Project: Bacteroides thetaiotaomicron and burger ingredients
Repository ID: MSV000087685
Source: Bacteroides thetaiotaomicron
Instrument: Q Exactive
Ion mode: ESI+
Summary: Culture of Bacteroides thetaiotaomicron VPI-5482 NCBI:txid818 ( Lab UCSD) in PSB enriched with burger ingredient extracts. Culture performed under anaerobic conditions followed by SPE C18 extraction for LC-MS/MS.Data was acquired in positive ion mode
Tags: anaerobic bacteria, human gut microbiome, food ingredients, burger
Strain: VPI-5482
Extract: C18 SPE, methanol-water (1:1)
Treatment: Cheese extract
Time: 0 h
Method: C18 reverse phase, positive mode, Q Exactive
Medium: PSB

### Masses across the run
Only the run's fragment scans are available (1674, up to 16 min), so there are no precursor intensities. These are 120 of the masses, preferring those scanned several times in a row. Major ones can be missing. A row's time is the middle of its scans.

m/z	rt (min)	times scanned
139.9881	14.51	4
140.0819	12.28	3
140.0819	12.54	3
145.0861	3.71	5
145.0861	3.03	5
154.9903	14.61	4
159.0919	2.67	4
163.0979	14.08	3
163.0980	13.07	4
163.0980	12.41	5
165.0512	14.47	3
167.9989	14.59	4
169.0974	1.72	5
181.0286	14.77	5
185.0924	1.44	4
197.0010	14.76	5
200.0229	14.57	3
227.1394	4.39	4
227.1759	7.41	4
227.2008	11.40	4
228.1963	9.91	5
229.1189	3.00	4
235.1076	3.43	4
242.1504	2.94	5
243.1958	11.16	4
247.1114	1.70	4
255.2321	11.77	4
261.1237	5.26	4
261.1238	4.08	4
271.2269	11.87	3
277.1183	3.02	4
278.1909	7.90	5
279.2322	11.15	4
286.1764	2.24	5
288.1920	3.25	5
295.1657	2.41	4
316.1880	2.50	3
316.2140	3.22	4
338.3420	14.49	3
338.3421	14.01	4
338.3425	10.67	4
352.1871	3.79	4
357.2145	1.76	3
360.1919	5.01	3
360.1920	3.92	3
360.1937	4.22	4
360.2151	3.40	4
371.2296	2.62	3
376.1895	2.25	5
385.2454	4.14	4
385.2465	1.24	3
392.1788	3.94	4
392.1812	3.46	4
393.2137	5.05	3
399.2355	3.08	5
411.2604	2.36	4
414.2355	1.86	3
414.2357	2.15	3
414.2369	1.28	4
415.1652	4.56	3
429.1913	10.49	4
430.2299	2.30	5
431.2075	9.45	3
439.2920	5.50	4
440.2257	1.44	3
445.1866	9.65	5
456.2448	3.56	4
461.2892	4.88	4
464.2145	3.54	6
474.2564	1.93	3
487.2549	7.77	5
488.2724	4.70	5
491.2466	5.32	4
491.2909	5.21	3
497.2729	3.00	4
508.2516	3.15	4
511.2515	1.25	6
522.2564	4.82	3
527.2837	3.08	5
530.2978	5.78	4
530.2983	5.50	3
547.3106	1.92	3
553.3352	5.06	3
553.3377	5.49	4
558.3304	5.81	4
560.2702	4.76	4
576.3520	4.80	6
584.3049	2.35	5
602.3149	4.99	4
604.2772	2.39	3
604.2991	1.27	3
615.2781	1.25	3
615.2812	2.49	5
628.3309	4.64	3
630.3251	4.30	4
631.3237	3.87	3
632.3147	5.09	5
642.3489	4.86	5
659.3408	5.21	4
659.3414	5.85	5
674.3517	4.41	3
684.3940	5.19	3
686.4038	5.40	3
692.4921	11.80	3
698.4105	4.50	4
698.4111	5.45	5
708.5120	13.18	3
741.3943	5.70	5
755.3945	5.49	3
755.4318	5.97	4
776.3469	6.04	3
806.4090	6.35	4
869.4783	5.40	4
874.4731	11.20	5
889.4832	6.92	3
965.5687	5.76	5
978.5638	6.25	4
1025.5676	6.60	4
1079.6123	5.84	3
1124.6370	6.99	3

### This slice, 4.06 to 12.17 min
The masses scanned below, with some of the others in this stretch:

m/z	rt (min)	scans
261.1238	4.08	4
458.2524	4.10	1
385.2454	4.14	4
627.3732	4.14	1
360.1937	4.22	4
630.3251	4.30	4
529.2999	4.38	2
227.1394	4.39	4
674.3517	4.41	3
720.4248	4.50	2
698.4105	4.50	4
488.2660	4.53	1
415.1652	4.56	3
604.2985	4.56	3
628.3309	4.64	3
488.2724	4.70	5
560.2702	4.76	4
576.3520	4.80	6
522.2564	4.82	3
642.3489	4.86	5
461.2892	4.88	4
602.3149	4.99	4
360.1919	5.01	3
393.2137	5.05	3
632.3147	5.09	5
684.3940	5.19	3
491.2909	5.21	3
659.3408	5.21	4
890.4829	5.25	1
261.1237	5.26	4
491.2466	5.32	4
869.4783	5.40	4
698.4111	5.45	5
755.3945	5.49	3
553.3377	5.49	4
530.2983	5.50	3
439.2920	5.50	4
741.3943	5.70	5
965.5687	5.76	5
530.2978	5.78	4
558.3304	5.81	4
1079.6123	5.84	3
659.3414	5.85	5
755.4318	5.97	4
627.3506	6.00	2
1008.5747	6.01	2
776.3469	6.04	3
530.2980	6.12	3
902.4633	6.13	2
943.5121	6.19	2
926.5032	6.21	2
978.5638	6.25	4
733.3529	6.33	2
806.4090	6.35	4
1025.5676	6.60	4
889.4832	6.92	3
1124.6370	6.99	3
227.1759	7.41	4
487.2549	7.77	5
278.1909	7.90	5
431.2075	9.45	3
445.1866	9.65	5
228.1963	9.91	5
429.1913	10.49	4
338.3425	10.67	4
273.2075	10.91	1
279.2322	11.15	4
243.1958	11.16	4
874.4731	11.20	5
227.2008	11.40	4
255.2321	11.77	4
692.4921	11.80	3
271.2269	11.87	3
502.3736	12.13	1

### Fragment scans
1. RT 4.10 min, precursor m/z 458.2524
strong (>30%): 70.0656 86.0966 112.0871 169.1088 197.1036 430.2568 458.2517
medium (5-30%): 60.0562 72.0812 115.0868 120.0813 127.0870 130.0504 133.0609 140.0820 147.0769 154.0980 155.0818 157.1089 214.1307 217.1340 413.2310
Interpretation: Best ion formula, uncertain: C22H32N7O4+. (p = 0.80). Class: Carboxylic acids and derivatives.
Peaks:
- 70.0656 C4H8N+
- 72.0812 C4H10N+
- 86.0966 C5H12N+
- 112.0871 C5H10N3+
- 115.0868 C5H11N2O+
- 120.0813 C8H10N+
- 127.0870 C6H11N2O+
- 130.0504 C5H8NO3+
- 133.0609 C4H9N2O3+
- 140.0820 C6H10N3O+
- 147.0769 C5H11N2O3+
- 154.0980 C7H12N3O+
- 155.0818 C7H11N2O2+
- 157.1089 C6H13N4O+
- 169.1088 C7H13N4O+
- 197.1036 C8H13N4O2+
- 214.1307 C8H16N5O2+
- 217.1340 C13H17N2O+
- 413.2310 C21H29N6O3+ (CH3NO lost)
- 430.2568 C21H32N7O3+ (CO lost)
- 458.2517 C22H32N7O4+ precursor
Ranked candidates for C22H31N7O4 [M+H]+:
- N=C(N)NCCCC1NC(=O)CNC(=O)C2CCCN2C(=O)C(Cc2ccccc2)NC1=O (in silico): 8%
- N=C(N)NCCCC1NC(=O)C(Cc2ccccc2)NC(=O)C2CCCN2C(=O)CNC1=O (in silico): 4%
- other: 88%

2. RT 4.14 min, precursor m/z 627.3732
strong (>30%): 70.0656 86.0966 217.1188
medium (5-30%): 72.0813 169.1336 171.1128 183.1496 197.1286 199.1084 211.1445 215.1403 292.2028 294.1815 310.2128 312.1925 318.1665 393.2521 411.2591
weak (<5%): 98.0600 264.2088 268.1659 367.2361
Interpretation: [M+H]+ of C29H50N6O9; a weak lead is CCC(C)C(NC(=O)C1CCCN1C(=O)C(N)C(C)C)C(=O)NC(C(=O)N1CCCC1C(=O)NC(C(=O)O)C(C)O)C(C)O or something close to it. (p = 0.52). Class: Polypeptides.
Peaks:
- 70.0656 C4H8N+
- 72.0813 C4H10N+
- 86.0966 C5H12N+
- 98.0600 C5H8NO+
- 169.1336 C9H17N2O+
- 171.1128 C8H15N2O2+
- 183.1496 C10H19N2O+
- 197.1286 C10H17N2O2+
- 199.1084 C9H15N2O3+
- 211.1445 C11H19N2O2+
- 215.1403 C10H19N2O3+
- 217.1188 C9H17N2O4+
- 292.2028 C16H26N3O2+
- 294.1815 C15H24N3O3+
- 310.2128 C16H28N3O3+
- 312.1925 C15H26N3O4+
- 318.1665 C13H24N3O6+
Ranked candidates for C29H50N6O9 [M+H]+:
- CCC(C)C(NC(=O)C1CCCN1C(=O)C(N)C(C)C)C(=O)NC(C(=O)N1CCCC1C(=O)NC(C(=O)O)C(C)O)C(C)O: 12%
- CC(C)CC(NC(=O)C1CCCN1C(=O)C(N)C(C)C)C(=O)NC(C(=O)N1CCCC1C(=O)NC(C(=O)O)C(C)O)C(C)O (in silico): 3%
- other: 85%

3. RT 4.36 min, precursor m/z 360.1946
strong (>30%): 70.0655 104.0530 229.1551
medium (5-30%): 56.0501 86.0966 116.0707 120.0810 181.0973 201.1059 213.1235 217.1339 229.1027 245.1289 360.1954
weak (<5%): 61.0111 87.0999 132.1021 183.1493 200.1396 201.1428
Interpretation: C16H30N3O4S+; most likely C16H29N3O4S as [M+H]+. No structure assigned. (p = 0.90). Class: Carboxylic acids and derivatives.
Peaks:
- 56.0501 C3H6N+
- 70.0655 C4H8N+
- 86.0966 C5H12N+
- 104.0530 C4H10NS+
- 116.0707 C5H10NO2+
- 120.0810 C8H10N+
- 181.0973 C9H13N2O2+
- 201.1059 C9H17N2OS+
- 201.1428 C10H21N2S+
- 213.1235 C10H17N2O3+
- 217.1339 C13H17N2O+
- 229.1551 C11H21N2O3+
- 245.1289 C14H17N2O2+
- 360.1954 C16H30N3O4S+ precursor
Ranked candidates for C16H29N3O4S [M+H]+:
- Met-Pro-Leu, CSCCC(N)C(=O)N1CCCC1C(=O)NC(CC(C)C)C(=O)O: 20%
- Met-Pro-Ile, CCC(C)C(NC(=O)C1CCCN1C(=O)C(N)CCSC)C(=O)O: 17%
- other: 63%

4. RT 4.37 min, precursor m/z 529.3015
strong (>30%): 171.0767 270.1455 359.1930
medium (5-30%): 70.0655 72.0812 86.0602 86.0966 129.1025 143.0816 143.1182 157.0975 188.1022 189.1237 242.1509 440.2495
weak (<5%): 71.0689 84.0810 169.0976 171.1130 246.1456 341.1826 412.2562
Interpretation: C23H41N6O8+; most likely C23H40N6O8 as [M+H]+. No structure assigned. (p = 0.90). Class: Carboxylic acids and derivatives.
Peaks:
- 70.0655 C4H8N+
- 72.0812 C4H10N+
- 86.0602 C4H8NO+
- 86.0966 C5H12N+
- 129.1025 C6H13N2O+
- 143.0816 C6H11N2O2+
- 143.1182 C7H15N2O+
- 157.0975 C7H13N2O2+
- 171.0767 C7H11N2O3+
- 189.1237 C8H17N2O3+
- 242.1509 C11H20N3O3+
- 270.1455 C12H20N3O4+
- 359.1930 C15H27N4O6+
- 412.2562 C19H34N5O5+
- 440.2495 C20H34N5O6+ (C3H7NO2 lost)

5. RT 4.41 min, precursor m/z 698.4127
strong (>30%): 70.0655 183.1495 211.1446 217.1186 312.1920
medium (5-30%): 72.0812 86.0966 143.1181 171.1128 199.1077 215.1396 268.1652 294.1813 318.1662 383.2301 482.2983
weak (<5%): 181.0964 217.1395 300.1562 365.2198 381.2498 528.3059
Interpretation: C32H56N7O10+; most likely C32H55N7O10 as [M+H]+. No structure assigned. (p = 0.84).
Peaks:
- 70.0655 C4H8N+
- 72.0812 C4H10N+
- 86.0966 C5H12N+
- 143.1181 C7H15N2O+
- 171.1128 C8H15N2O2+
- 183.1495 C10H19N2O+
- 199.1077 C9H15N2O3+
- 211.1446 C11H19N2O2+
- 215.1396 C10H19N2O3+
- 217.1186 C9H17N2O4+
- 268.1652 C13H22N3O3+
- 294.1813 C15H24N3O3+
- 312.1920 C15H26N3O4+
- 318.1662 C13H24N3O6+
- 383.2301 C18H31N4O5+

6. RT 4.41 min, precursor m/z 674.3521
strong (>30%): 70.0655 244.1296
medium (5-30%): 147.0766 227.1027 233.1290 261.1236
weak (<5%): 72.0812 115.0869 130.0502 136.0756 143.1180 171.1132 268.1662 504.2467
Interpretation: [M+H]+ of C32H47N7O9; a weak lead is CC(N)C(=O)NC(C(=O)N1CCCC1C(=O)NC(Cc1ccc(O)cc1)C(=O)N1CCCC1C(=O)NC(CCC(N)=O)C(=O)O)C(C)C or something close to it. (p = 0.52). Class: Carboxylic acids and derivatives.
Peaks:
- 70.0655 C4H8N+
- 130.0502 C5H8NO3+
- 147.0766 C5H11N2O3+
- 227.1027 C10H15N2O4+
- 233.1290 C13H17N2O2+
- 244.1296 C10H18N3O4+
- 261.1236 C14H17N2O3+
- 504.2467 C24H34N5O7+
Ranked candidates for C32H47N7O9 [M+H]+:
- CC(N)C(=O)NC(C(=O)N1CCCC1C(=O)NC(Cc1ccc(O)cc1)C(=O)N1CCCC1C(=O)NC(CCC(N)=O)C(=O)O)C(C)C: 37%
- other: 63%

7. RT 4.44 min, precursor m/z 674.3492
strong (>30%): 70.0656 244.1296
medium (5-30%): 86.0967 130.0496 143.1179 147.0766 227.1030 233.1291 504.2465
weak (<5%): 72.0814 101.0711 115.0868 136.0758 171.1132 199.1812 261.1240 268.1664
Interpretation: [M+H]+ of C32H47N7O9; a weak lead is CC(N)C(=O)NC(C(=O)N1CCCC1C(=O)NC(Cc1ccc(O)cc1)C(=O)N1CCCC1C(=O)NC(CCC(N)=O)C(=O)O)C(C)C or something close to it. (p = 0.52). Class: Carboxylic acids and derivatives.
Peaks:
- 70.0656 C4H8N+
- 86.0967 C5H12N+
- 130.0496 C5H8NO3+
- 143.1179 C7H15N2O+
- 147.0766 C5H11N2O3+
- 227.1030 C10H15N2O4+
- 233.1291 C13H17N2O2+
- 244.1296 C10H18N3O4+
- 261.1240 C14H17N2O3+
- 504.2465 C24H34N5O7+
Ranked candidates for C32H47N7O9 [M+H]+:
- CC(N)C(=O)NC(C(=O)N1CCCC1C(=O)NC(Cc1ccc(O)cc1)C(=O)N1CCCC1C(=O)NC(CCC(N)=O)C(=O)O)C(C)C: 37%
- other: 63%

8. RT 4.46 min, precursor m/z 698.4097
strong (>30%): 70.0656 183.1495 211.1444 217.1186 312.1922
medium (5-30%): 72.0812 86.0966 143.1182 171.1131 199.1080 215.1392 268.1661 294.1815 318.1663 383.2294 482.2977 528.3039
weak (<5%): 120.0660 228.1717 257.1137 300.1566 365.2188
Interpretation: C32H56N7O10+; most likely C32H55N7O10 as [M+H]+. No structure assigned. (p = 0.84).
Peaks:
- 70.0656 C4H8N+
- 72.0812 C4H10N+
- 86.0966 C5H12N+
- 143.1182 C7H15N2O+
- 171.1131 C8H15N2O2+
- 183.1495 C10H19N2O+
- 199.1080 C9H15N2O3+
- 211.1444 C11H19N2O2+
- 215.1392 C10H19N2O3+
- 217.1186 C9H17N2O4+
- 268.1661 C13H22N3O3+
- 294.1815 C15H24N3O3+
- 528.3039 C24H42N5O8+

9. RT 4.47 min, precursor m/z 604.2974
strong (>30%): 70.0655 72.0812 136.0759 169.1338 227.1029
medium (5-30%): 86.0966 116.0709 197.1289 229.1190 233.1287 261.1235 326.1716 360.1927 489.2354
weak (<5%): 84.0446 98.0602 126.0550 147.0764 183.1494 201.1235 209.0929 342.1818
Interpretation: [M+H]+ of C29H41N5O9; a weak lead is beta-casochemotide-1, CC(C)C(NC(=O)C1CCCN1C(=O)C(N)Cc1ccc(O)cc1)C(=O)NC(CCC(=O)O)C(=O)N1CCCC1C(=O)O or something close to it. (p = 0.53). Class: Polypeptides.
Peaks:
- 70.0655 C4H8N+
- 72.0812 C4H10N+
- 86.0966 C5H12N+
- 116.0709 C5H10NO2+
- 136.0759 C8H10NO+
- 169.1338 C9H17N2O+
- 197.1289 C10H17N2O2+
- 227.1029 C10H15N2O4+
- 229.1190 C10H17N2O4+
- 233.1287 C13H17N2O2+
- 261.1235 C14H17N2O3+
- 326.1716 C15H24N3O5+
- 360.1927 C19H26N3O4+
- 489.2354 C24H33N4O7+
Ranked candidates for C29H41N5O9 [M+H]+:
- beta-casochemotide-1, CC(C)C(NC(=O)C1CCCN1C(=O)C(N)Cc1ccc(O)cc1)C(=O)NC(CCC(=O)O)C(=O)N1CCCC1C(=O)O: 50%
- other: 50%

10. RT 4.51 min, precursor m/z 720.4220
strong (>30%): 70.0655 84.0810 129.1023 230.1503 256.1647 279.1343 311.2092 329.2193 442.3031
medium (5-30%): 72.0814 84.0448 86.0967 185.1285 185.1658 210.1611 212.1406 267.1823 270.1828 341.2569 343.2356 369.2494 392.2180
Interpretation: Low-mass fragments fit 129.1023 C6H13N2O+, 86.0967 C5H12N+, 84.0810 C5H10N+, 84.0448 C4H6NO+, 72.0814 C4H10N+, 70.0655 C4H8N+. Possible markers: 86.0967 (leucine or isoleucine immonium), 84.0810 (lysine or pipecolate immonium), 70.0655 (proline immonium). No confident formula. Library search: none.

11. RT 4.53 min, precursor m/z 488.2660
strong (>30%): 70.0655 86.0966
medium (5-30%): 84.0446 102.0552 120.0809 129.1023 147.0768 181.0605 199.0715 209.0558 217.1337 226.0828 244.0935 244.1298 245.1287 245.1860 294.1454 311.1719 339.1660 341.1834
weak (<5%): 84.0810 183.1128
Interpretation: Low-mass fragments fit 147.0768 C5H11N2O3+, 129.1023 C6H13N2O+, 120.0809 C8H10N+, 102.0552 C4H8NO2+, 86.0966 C5H12N+, 84.0446 C4H6NO+, 70.0655 C4H8N+. Possible markers: 120.0809 (phenylalanine immonium), 86.0966 (leucine or isoleucine immonium), 84.0446 (glutamate or glutamine fragment). No confident formula. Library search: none.

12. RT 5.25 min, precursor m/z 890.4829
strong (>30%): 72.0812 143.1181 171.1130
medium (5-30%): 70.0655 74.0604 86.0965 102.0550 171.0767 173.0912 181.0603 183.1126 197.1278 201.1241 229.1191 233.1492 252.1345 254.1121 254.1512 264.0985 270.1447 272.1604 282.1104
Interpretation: Low-mass fragments fit 171.1130 C8H15N2O2+, 171.0767 C7H11N2O3+, 143.1181 C7H15N2O+, 102.0550 C4H8NO2+, 86.0965 C5H12N+, 74.0604 C3H8NO+, 72.0812 C4H10N+, 70.0655 C4H8N+. No confident formula. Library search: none.

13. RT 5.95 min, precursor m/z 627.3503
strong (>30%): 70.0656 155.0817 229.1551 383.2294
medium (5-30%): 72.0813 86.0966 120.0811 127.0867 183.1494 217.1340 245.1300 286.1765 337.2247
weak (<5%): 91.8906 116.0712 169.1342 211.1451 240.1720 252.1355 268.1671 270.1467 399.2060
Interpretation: [M+H]+ of C32H46N6O7; probably Isoleucine, L-prolyl-phenylalanyl-prolylglycyl-prolyl-, CCC(C)C(NC(=O)C1CCCN1C(=O)CNC(=O)C1CCCN1C(=O)C(Cc1ccccc1)NC(=O)C1CCCN1)C(=O)O or a near isomer. (p = 0.74). Class: Polypeptides.
Peaks:
- 70.0656 C4H8N+
- 72.0813 C4H10N+
- 86.0966 C5H12N+
- 120.0811 C8H10N+
- 127.0867 C6H11N2O+
- 155.0817 C7H11N2O2+
- 183.1494 C10H19N2O+
- 217.1340 C13H17N2O+
- 229.1551 C11H21N2O3+
- 286.1765 C13H24N3O4+
- 337.2247 C17H29N4O3+
- 383.2294 C18H31N4O5+

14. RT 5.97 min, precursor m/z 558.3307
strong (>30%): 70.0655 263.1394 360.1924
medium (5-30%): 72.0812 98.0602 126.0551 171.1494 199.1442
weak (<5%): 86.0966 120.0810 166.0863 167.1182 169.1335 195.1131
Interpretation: [M+H]+ of C29H43N5O6; probably CC(C)C(N)C(=O)NC(C(=O)N1CCCC1C(=O)N1CCCC1C(=O)NC(Cc1ccccc1)C(=O)O)C(C)C or a near isomer. (p = 0.77). Class: Polypeptides.
Peaks:
- 70.0655 C4H8N+
- 72.0812 C4H10N+
- 98.0602 C5H8NO+
- 126.0551 C6H8NO2+
- 171.1494 C9H19N2O+
- 195.1131 C10H15N2O2+
- 199.1442 C10H19N2O2+
- 263.1394 C14H19N2O3+
- 360.1924 C19H26N3O4+

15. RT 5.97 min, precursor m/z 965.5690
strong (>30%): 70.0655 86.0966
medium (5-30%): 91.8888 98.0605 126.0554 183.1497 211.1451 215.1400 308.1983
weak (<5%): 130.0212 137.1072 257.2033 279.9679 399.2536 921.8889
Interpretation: Best ion formula, uncertain: C45H77N10O13+. (p = 0.61).
Peaks:
- 70.0655 C4H8N+
- 86.0966 C5H12N+
- 98.0605 C5H8NO+
- 126.0554 C6H8NO2+
- 183.1497 C10H19N2O+
- 211.1451 C11H19N2O2+
- 215.1400 C10H19N2O3+
- 308.1983 C16H26N3O3+
Ranked candidates for C45H76N10O13 [M+H]+:
- CCC(C)C(N)C(=O)N1CCCC1C(=O)N1CCCC1C(=O)NC(CC(C)C)C(=O)NC(C(=O)NC(CCC(N)=O)C(=O)NC(C(=O)N1CCCC1C(=O)NC(C(=O)O)C(C)C)C(C)O)C(C)O: 12%
- other: 88%

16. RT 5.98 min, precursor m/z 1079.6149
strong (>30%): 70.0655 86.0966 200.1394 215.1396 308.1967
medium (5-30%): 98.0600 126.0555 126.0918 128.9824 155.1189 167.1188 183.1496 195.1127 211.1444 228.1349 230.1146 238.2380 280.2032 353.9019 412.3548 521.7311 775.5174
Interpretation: [M+H]+ of C49H82N12O15; a weak lead is CCC(C)C(NC(=O)C(N)CC(N)=O)C(=O)N1CCCC1C(=O)N1CCCC1C(=O)NC(CC(C)C)C(=O)NC(C(=O)NC(CCC(N)=O)C(=O)NC(C(=O)N1CCCC1C(=O)NC(C(=O)O)C(C)C)C(C)O)C(C)O or something close to it. (p = 0.52).
Peaks:
- 70.0655 C4H8N+
- 86.0966 C5H12N+
- 98.0600 C5H8NO+
- 126.0555 C6H8NO2+
- 126.0918 C7H12NO+
- 128.9824 C4HO5+
- 155.1189 C8H15N2O+
- 167.1188 C9H15N2O+
- 183.1496 C10H19N2O+
- 195.1127 C10H15N2O2+
- 200.1394 C9H18N3O2+
- 211.1444 C11H19N2O2+
- 215.1396 C10H19N2O3+
- 228.1349 C10H18N3O3+
- 280.2032 C15H26N3O2+
- 308.1967 C16H26N3O3+
- 412.3548 C23H46N3O3+
Ranked candidates for C49H82N12O15 [M+H]+:
- CCC(C)C(NC(=O)C(N)CC(N)=O)C(=O)N1CCCC1C(=O)N1CCCC1C(=O)NC(CC(C)C)C(=O)NC(C(=O)NC(CCC(N)=O)C(=O)NC(C(=O)N1CCCC1C(=O)NC(C(=O)O)C(C)C)C(C)O)C(C)O: 25%
- other: 75%

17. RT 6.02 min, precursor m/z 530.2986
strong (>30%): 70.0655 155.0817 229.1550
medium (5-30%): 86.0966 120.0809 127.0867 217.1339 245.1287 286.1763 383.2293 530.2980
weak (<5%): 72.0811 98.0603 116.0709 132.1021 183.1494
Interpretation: [M+H]+ of C27H39N5O6; a weak lead is CCC(C)C(NC(=O)C1CCCN1C(=O)CNC(=O)C1CCCN1C(=O)C(N)Cc1ccccc1)C(=O)O or something close to it. (p = 0.53). Class: Polypeptides.
Peaks:
- 70.0655 C4H8N+
- 72.0811 C4H10N+
- 86.0966 C5H12N+
- 120.0809 C8H10N+
- 127.0867 C6H11N2O+
- 155.0817 C7H11N2O2+
- 217.1339 C13H17N2O+
- 229.1550 C11H21N2O3+
- 245.1287 C14H17N2O2+
- 286.1763 C13H24N3O4+
- 383.2293 C18H31N4O5+
- 530.2980 C27H40N5O6+ precursor
Ranked candidates for C27H39N5O6 [M+H]+:
- CCC(C)C(NC(=O)C1CCCN1C(=O)CNC(=O)C1CCCN1C(=O)C(N)Cc1ccccc1)C(=O)O: 40%
- CC(C)CC(NC(=O)C1CCCN1C(=O)CNC(=O)C1CCCN1C(=O)C(N)Cc1ccccc1)C(=O)O (in silico): 4%
- other: 56%

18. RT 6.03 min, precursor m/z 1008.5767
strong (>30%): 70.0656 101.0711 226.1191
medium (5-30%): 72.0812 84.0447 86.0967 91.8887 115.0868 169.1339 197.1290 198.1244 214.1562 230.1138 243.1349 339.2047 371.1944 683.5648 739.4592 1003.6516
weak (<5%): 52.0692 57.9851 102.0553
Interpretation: C46H78N11O14+; most likely C46H77N11O14 as [M+H]+. No structure assigned. (p = 0.88).
Peaks:
- 70.0656 C4H8N+
- 72.0812 C4H10N+
- 84.0447 C4H6NO+
- 86.0967 C5H12N+
- 101.0711 C4H9N2O+
- 102.0553 C4H8NO2+
- 115.0868 C5H11N2O+
- 169.1339 C9H17N2O+
- 197.1290 C10H17N2O2+
- 198.1244 C9H16N3O2+
- 214.1562 C10H20N3O2+
- 226.1191 C10H16N3O3+
- 230.1138 C9H16N3O4+
Ranked candidates for C46H77N11O14 [M+H]+:
- CCC(C)C(NC(=O)C(CCC(=O)O)NC(=O)C(CC(C)C)NC(=O)C(CCC(N)=O)NC(=O)C1CCCN1C(=O)C(N)C(C)C)C(=O)NC(C(=O)N1CCCC1C(=O)NC(CC(N)=O)C(=O)O)C(C)C: 27%
- other: 73%

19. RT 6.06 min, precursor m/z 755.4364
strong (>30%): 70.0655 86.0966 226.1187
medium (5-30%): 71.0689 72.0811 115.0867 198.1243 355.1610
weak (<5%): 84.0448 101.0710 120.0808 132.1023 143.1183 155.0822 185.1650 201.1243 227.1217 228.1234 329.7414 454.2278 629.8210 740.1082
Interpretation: Low-mass fragments fit 115.0867 C5H11N2O+, 86.0966 C5H12N+, 72.0811 C4H10N+, 70.0655 C4H8N+. Possible markers: 86.0966 (leucine or isoleucine immonium), 70.0655 (proline immonium). No confident formula. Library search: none.

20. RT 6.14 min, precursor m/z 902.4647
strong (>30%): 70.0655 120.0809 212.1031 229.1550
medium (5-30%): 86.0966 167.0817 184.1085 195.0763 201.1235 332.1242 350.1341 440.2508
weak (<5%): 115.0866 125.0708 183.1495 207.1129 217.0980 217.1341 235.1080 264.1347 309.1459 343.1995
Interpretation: [M+H]+ of C42H63N9O13; a weak lead is CCC(C)C(NC(=O)C1CCCN1C(=O)C(CC(N)=O)NC(=O)C1CCCN1C(=O)C(NC(=O)C(CC(=O)O)NC(=O)C(CO)NC(=O)C(N)Cc1ccccc1)C(C)CC)C(=O)O or something close to it. (p = 0.51). Class: Peptidomimetics.
Peaks:
- 70.0655 C4H8N+
- 86.0966 C5H12N+
- 120.0809 C8H10N+
- 167.0817 C8H11N2O2+
- 183.1495 C10H19N2O+
- 184.1085 C8H14N3O2+
- 195.0763 C9H11N2O3+
- 201.1235 C9H17N2O3+
- 212.1031 C9H14N3O3+
- 217.0980 C12H13N2O2+
- 229.1550 C11H21N2O3+
- 332.1242 C16H18N3O5+
Ranked candidates for C42H63N9O13 [M+H]+:
- CCC(C)C(NC(=O)C1CCCN1C(=O)C(CC(N)=O)NC(=O)C1CCCN1C(=O)C(NC(=O)C(CC(=O)O)NC(=O)C(CO)NC(=O)C(N)Cc1ccccc1)C(C)CC)C(=O)O: 28%
- CCC(C)C(NC(=O)C(CC(=O)O)NC(=O)C(CO)NC(=O)C(N)Cc1ccccc1)C(=O)N1CCCC1C(=O)NC(CC(N)=O)C(=O)N1CCCC1C(=O)NC(CC(C)C)C(=O)O (in silico): 3%
- other: 69%

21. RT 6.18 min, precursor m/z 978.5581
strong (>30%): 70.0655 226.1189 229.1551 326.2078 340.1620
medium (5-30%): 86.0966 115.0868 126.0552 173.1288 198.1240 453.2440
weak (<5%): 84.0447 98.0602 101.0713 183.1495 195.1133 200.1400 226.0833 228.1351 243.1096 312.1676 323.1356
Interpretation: Best ion formula, uncertain: C45H76N11O13+. (p = 0.59).
Peaks:
- 70.0655 C4H8N+
- 86.0966 C5H12N+
- 98.0602 C5H8NO+
- 115.0868 C5H11N2O+
- 126.0552 C6H8NO2+
- 173.1288 C8H17N2O2+
- 198.1240 C9H16N3O2+
- 200.1400 C9H18N3O2+
- 226.1189 C10H16N3O3+
- 229.1551 C11H21N2O3+

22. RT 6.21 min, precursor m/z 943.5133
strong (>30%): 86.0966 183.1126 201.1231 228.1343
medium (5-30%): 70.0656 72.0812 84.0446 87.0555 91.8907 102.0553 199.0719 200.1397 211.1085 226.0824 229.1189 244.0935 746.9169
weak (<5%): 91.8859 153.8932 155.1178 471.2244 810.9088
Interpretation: Best ion formula, uncertain: C41H71N10O15+. (p = 0.75).
Peaks:
- 70.0656 C4H8N+
- 72.0812 C4H10N+
- 84.0446 C4H6NO+
- 86.0966 C5H12N+
- 87.0555 C3H7N2O+
- 102.0553 C4H8NO2+
- 155.1178 C8H15N2O+
- 183.1126 C9H15N2O2+
- 199.0719 C8H11N2O4+
- 200.1397 C9H18N3O2+
- 201.1231 C9H17N2O3+
- 211.1085 C10H15N2O3+
- 226.0824 C9H12N3O4+
- 228.1343 C10H18N3O3+
- 229.1189 C10H17N2O4+

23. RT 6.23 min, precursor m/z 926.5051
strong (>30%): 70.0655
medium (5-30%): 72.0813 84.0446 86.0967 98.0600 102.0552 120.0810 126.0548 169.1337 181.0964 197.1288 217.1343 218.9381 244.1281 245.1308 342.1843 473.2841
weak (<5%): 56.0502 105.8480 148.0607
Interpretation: [M+H]+ of C45H67N9O12; a weak lead is CCC(C)C(NC(=O)C(Cc1ccccc1)NC(=O)C1CCCN1C(=O)C1CCCN1C(=O)C(N)C(C)C)C(=O)NC(CCC(N)=O)C(=O)N1CCCC1C(=O)NC(CCC(=O)O)C(=O)O or something close to it. (p = 0.52).
Peaks:
- 70.0655 C4H8N+
- 72.0813 C4H10N+
- 84.0446 C4H6NO+
- 86.0967 C5H12N+
- 98.0600 C5H8NO+
- 102.0552 C4H8NO2+
- 120.0810 C8H10N+
- 126.0548 C6H8NO2+
- 148.0607 C5H10NO4+
- 169.1337 C9H17N2O+
- 197.1288 C10H17N2O2+
- 217.1343 C13H17N2O+
Ranked candidates for C45H67N9O12 [M+H]+:
- CCC(C)C(NC(=O)C(Cc1ccccc1)NC(=O)C1CCCN1C(=O)C1CCCN1C(=O)C(N)C(C)C)C(=O)NC(CCC(N)=O)C(=O)N1CCCC1C(=O)NC(CCC(=O)O)C(=O)O: 15%
- CC(C)CC(NC(=O)C(Cc1ccccc1)NC(=O)C1CCCN1C(=O)C1CCCN1C(=O)C(N)C(C)C)C(=O)NC(CCC(N)=O)C(=O)N1CCCC1C(=O)NC(CCC(=O)O)C(=O)O (in silico): 4%
- other: 81%

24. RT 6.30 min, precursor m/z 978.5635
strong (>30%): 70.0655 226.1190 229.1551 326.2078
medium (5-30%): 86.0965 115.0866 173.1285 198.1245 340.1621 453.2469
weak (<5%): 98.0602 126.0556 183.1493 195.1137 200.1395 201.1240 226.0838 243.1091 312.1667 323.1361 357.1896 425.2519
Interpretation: Best ion formula, uncertain: C45H76N11O13+. (p = 0.59).
Peaks:
- 70.0655 C4H8N+
- 86.0965 C5H12N+
- 98.0602 C5H8NO+
- 115.0866 C5H11N2O+
- 173.1285 C8H17N2O2+
- 195.1137 C10H15N2O2+
- 198.1245 C9H16N3O2+
- 226.1190 C10H16N3O3+
- 229.1551 C11H21N2O3+

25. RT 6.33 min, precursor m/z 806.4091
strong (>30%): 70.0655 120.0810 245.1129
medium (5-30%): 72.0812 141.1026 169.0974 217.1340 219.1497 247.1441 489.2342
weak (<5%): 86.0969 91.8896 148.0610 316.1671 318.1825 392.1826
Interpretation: [M+H]+ of C41H55N7O10; probably CC(NC(=O)C(NC(=O)C(N)Cc1ccccc1)C(C)C)C(=O)N1CCCC1C(=O)NC(Cc1ccccc1)C(=O)N1CCCC1C(=O)NC(CCC(=O)O)C(=O)O or a near isomer. (p = 0.74).
Peaks:
- 70.0655 C4H8N+
- 72.0812 C4H10N+
- 120.0810 C8H10N+
- 141.1026 C7H13N2O+
- 169.0974 C8H13N2O2+
- 217.1340 C13H17N2O+
- 219.1497 C13H19N2O+
- 245.1129 C10H17N2O5+
- 247.1441 C14H19N2O2+
- 489.2342 C24H33N4O7+

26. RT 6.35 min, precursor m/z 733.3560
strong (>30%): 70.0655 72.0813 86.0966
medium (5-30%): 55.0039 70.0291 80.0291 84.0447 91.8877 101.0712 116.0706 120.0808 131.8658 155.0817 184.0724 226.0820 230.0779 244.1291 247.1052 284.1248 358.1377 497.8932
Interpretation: C33H49N8O11+; most likely C33H48N8O11 as [M+H]+. No structure assigned. (p = 0.87). Class: Polypeptides. This scan alone may not settle the call.
Peaks:
- 70.0291 C3H4NO+
- 70.0655 C4H8N+
- 72.0813 C4H10N+
- 84.0447 C4H6NO+
- 86.0966 C5H12N+
- 101.0712 C4H9N2O+
- 116.0706 C5H10NO2+
- 120.0808 C8H10N+
- 155.0817 C7H11N2O2+
- 226.0820 C9H12N3O4+
- 244.1291 C10H18N3O4+
- 247.1052 C9H11N8O+

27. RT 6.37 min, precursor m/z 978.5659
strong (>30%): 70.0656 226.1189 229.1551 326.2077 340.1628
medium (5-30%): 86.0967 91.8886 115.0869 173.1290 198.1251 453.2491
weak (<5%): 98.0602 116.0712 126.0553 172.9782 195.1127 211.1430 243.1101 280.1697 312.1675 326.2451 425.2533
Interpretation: Best ion formula, uncertain: C45H76N11O13+. (p = 0.59).
Peaks:
- 70.0656 C4H8N+
- 86.0967 C5H12N+
- 98.0602 C5H8NO+
- 115.0869 C5H11N2O+
- 126.0553 C6H8NO2+
- 173.1290 C8H17N2O2+
- 195.1127 C10H15N2O2+
- 226.1189 C10H16N3O3+
- 229.1551 C11H21N2O3+
- 326.2077 C16H28N3O4+
- 326.2451 C17H32N3O3+

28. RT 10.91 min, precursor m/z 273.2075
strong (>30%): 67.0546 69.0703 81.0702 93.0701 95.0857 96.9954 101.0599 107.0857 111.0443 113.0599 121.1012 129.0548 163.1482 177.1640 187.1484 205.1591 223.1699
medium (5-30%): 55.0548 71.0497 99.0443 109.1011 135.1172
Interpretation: Low-mass fragments fit 129.0548 C6H9O3+, 113.0599 C6H9O2+, 109.1011 C8H13+, 101.0599 C5H9O2+, 99.0443 C5H7O2+, 95.0857 C7H11+, 81.0702 C6H9+, 71.0497 C4H7O+, 69.0703 C5H9+, 67.0546 C5H7+, 55.0548 C4H7+. Ranked ion formulas (unconfirmed): C15H29O4+ 0.39. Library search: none. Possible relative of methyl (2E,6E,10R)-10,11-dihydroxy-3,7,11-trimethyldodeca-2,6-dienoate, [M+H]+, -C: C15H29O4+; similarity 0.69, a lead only.

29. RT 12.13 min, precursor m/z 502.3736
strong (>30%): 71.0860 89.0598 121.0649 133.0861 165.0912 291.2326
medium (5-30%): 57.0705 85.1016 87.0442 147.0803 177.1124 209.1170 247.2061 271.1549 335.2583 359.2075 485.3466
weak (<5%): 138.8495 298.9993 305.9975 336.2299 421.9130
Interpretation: C27H52NO7+; most likely C27H48O7 as [M+NH4]+. No structure assigned. (p = 0.97). Class: Benzene and substituted derivatives.
Peaks:
- 57.0705 C4H9+
- 71.0860 C5H11+
- 85.1016 C6H13+
- 87.0442 C4H7O2+
- 121.0649 C8H9O+
- 147.0803 C10H11O+
- 165.0912 C10H13O2+
- 209.1170 C12H17O3+
- 247.2061 C17H27O+
- 271.1549 C14H23O5+
- 359.2075 C18H31O7+
- 485.3466 C27H49O7+ (NH3 lost)
Ranked candidates for C27H48O7 [M+NH4]+:
- CCCCCCC(C)(C)c1ccc(OCCOCCOCCOCCOCCOCCO)cc1: 21%
- CCCCCCCCCc1ccc(OCCOCCOCCOCCOCCOCCO)cc1: 14%
- other: 65%

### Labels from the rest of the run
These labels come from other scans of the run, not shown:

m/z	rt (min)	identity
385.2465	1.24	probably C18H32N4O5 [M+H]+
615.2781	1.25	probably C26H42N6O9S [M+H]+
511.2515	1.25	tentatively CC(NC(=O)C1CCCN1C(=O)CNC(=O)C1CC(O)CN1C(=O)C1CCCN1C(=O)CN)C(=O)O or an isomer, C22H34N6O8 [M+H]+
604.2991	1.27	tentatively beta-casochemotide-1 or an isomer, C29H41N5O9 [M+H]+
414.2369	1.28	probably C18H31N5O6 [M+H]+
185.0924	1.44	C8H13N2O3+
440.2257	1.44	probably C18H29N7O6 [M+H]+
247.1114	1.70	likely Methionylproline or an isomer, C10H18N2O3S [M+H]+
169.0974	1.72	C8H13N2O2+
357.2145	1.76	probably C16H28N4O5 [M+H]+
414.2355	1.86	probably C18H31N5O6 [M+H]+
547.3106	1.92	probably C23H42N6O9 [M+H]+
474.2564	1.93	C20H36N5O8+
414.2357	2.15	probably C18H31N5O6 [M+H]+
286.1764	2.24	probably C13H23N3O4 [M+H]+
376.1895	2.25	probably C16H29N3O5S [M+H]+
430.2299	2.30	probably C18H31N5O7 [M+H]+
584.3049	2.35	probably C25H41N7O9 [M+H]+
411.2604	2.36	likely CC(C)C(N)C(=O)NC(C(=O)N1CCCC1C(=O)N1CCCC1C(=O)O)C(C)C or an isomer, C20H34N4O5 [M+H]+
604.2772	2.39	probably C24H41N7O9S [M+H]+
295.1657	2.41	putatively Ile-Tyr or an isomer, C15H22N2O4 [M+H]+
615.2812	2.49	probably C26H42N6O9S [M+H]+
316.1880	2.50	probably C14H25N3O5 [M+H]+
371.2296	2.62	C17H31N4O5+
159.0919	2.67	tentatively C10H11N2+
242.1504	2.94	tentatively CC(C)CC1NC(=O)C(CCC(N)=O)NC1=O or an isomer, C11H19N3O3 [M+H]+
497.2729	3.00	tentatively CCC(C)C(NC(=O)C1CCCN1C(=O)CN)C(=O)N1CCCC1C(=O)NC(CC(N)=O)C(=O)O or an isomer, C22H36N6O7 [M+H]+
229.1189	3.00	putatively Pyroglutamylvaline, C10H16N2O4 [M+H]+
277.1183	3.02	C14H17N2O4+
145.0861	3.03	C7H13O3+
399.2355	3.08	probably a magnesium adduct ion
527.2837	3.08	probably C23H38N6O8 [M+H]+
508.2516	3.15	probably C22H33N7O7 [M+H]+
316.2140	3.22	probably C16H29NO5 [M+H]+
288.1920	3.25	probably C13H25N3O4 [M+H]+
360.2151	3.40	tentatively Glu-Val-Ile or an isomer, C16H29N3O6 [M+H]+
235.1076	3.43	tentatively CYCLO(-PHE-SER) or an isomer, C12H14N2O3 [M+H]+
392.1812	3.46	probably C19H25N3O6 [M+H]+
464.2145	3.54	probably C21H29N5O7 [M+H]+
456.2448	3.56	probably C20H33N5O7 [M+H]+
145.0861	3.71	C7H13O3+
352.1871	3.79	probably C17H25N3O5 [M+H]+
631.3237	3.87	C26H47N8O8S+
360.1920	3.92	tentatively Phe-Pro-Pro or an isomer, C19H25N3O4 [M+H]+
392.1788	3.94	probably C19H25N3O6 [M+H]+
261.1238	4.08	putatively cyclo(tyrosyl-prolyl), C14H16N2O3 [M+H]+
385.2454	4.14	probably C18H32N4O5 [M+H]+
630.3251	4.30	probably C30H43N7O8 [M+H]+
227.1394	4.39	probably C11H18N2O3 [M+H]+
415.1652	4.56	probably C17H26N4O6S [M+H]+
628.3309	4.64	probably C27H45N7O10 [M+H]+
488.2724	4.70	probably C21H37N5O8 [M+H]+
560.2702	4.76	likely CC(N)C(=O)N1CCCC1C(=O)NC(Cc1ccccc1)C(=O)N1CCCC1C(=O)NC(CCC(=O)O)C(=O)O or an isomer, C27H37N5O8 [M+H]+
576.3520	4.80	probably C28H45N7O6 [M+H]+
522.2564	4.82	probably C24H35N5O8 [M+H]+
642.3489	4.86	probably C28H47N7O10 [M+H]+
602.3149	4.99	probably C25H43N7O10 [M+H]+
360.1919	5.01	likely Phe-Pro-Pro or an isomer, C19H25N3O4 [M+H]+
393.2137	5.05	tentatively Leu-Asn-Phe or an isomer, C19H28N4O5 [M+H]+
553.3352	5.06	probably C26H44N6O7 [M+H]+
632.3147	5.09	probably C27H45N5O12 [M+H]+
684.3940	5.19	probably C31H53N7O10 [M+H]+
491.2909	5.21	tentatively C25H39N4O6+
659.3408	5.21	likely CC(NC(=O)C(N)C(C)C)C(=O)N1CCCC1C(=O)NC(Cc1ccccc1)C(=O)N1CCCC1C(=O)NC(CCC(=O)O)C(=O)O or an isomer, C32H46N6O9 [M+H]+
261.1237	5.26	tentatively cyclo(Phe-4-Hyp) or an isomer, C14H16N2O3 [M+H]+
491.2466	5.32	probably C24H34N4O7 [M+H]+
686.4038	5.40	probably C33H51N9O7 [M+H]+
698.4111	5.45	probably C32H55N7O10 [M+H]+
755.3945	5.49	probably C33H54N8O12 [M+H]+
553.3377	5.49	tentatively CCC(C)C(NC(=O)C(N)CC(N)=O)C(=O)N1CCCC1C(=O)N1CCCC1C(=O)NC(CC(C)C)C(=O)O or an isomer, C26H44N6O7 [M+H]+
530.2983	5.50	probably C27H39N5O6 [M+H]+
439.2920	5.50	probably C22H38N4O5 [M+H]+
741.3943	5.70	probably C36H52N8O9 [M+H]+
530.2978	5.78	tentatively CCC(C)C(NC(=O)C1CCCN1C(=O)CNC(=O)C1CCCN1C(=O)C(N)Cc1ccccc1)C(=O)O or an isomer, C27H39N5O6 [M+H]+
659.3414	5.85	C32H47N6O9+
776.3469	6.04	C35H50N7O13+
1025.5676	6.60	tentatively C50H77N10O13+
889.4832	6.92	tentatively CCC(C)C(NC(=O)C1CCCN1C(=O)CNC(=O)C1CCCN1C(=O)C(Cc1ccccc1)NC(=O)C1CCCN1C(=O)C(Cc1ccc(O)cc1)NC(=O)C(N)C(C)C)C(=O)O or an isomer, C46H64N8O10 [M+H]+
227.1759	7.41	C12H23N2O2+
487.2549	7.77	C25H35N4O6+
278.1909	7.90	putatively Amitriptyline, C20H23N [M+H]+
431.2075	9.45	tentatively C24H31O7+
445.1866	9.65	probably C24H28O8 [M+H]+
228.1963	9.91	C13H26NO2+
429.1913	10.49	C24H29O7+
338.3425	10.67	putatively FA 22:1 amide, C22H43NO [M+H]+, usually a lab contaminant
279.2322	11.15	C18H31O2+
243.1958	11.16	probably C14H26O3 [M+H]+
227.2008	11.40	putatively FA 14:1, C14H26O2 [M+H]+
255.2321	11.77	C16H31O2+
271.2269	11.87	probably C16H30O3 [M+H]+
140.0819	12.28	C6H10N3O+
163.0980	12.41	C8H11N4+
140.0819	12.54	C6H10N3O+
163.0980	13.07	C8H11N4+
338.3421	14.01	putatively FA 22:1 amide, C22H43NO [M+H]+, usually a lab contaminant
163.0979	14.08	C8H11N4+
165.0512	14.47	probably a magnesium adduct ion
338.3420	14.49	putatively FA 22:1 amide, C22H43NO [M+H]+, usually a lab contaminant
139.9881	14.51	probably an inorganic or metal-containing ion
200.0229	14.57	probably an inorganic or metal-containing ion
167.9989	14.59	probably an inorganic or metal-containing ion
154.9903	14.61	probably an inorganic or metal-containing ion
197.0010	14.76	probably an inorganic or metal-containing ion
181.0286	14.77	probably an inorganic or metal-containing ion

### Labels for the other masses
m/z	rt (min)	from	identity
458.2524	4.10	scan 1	tentatively C22H32N7O4+
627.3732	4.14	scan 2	tentatively CCC(C)C(NC(=O)C1CCCN1C(=O)C(N)C(C)C)C(=O)NC(C(=O)N1CCCC1C(=O)NC(C(=O)O)C(C)O)C(C)O or an isomer, C29H50N6O9 [M+H]+
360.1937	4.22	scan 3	probably C16H29N3O4S [M+H]+
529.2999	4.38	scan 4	probably C23H40N6O8 [M+H]+
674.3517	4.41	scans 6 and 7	tentatively CC(N)C(=O)NC(C(=O)N1CCCC1C(=O)NC(Cc1ccc(O)cc1)C(=O)N1CCCC1C(=O)NC(CCC(N)=O)C(=O)O)C(C)C or an isomer, C32H47N7O9 [M+H]+
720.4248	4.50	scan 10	not assigned
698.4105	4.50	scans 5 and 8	probably C32H55N7O10 [M+H]+
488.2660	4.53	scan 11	not assigned
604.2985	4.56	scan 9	tentatively beta-casochemotide-1 or an isomer, C29H41N5O9 [M+H]+
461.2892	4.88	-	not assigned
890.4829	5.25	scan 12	not assigned
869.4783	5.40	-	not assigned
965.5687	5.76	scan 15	tentatively C45H77N10O13+
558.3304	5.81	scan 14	likely CC(C)C(N)C(=O)NC(C(=O)N1CCCC1C(=O)N1CCCC1C(=O)NC(Cc1ccccc1)C(=O)O)C(C)C or an isomer, C29H43N5O6 [M+H]+
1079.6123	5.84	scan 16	tentatively CCC(C)C(NC(=O)C(N)CC(N)=O)C(=O)N1CCCC1C(=O)N1CCCC1C(=O)NC(CC(C)C)C(=O)NC(C(=O)NC(CCC(N)=O)C(=O)NC(C(=O)N1CCCC1C(=O)NC(C(=O)O)C(C)C)C(C)O)C(C)O or an isomer, C49H82N12O15 [M+H]+
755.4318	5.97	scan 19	not assigned
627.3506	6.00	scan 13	likely Isoleucine, L-prolyl-phenylalanyl-prolylglycyl-prolyl- or an isomer, C32H46N6O7 [M+H]+
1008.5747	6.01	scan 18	probably C46H77N11O14 [M+H]+
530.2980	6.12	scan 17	tentatively CCC(C)C(NC(=O)C1CCCN1C(=O)CNC(=O)C1CCCN1C(=O)C(N)Cc1ccccc1)C(=O)O or an isomer, C27H39N5O6 [M+H]+
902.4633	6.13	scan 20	tentatively CCC(C)C(NC(=O)C1CCCN1C(=O)C(CC(N)=O)NC(=O)C1CCCN1C(=O)C(NC(=O)C(CC(=O)O)NC(=O)C(CO)NC(=O)C(N)Cc1ccccc1)C(C)CC)C(=O)O or an isomer, C42H63N9O13 [M+H]+
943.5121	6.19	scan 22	tentatively C41H71N10O15+
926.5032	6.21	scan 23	tentatively CCC(C)C(NC(=O)C(Cc1ccccc1)NC(=O)C1CCCN1C(=O)C1CCCN1C(=O)C(N)C(C)C)C(=O)NC(CCC(N)=O)C(=O)N1CCCC1C(=O)NC(CCC(=O)O)C(=O)O or an isomer, C45H67N9O12 [M+H]+
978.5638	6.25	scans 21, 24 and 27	tentatively C45H76N11O13+
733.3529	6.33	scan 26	probably C33H48N8O11 [M+H]+
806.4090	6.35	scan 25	likely CC(NC(=O)C(NC(=O)C(N)Cc1ccccc1)C(C)C)C(=O)N1CCCC1C(=O)NC(Cc1ccccc1)C(=O)N1CCCC1C(=O)NC(CCC(=O)O)C(=O)O or an isomer, C41H55N7O10 [M+H]+
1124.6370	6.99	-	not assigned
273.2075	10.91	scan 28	not assigned
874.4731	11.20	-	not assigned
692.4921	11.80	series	probably a PEG-type polymer or detergent, in a series 44.026 Da apart in neutral mass
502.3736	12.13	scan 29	probably C27H48O7 [M+NH4]+
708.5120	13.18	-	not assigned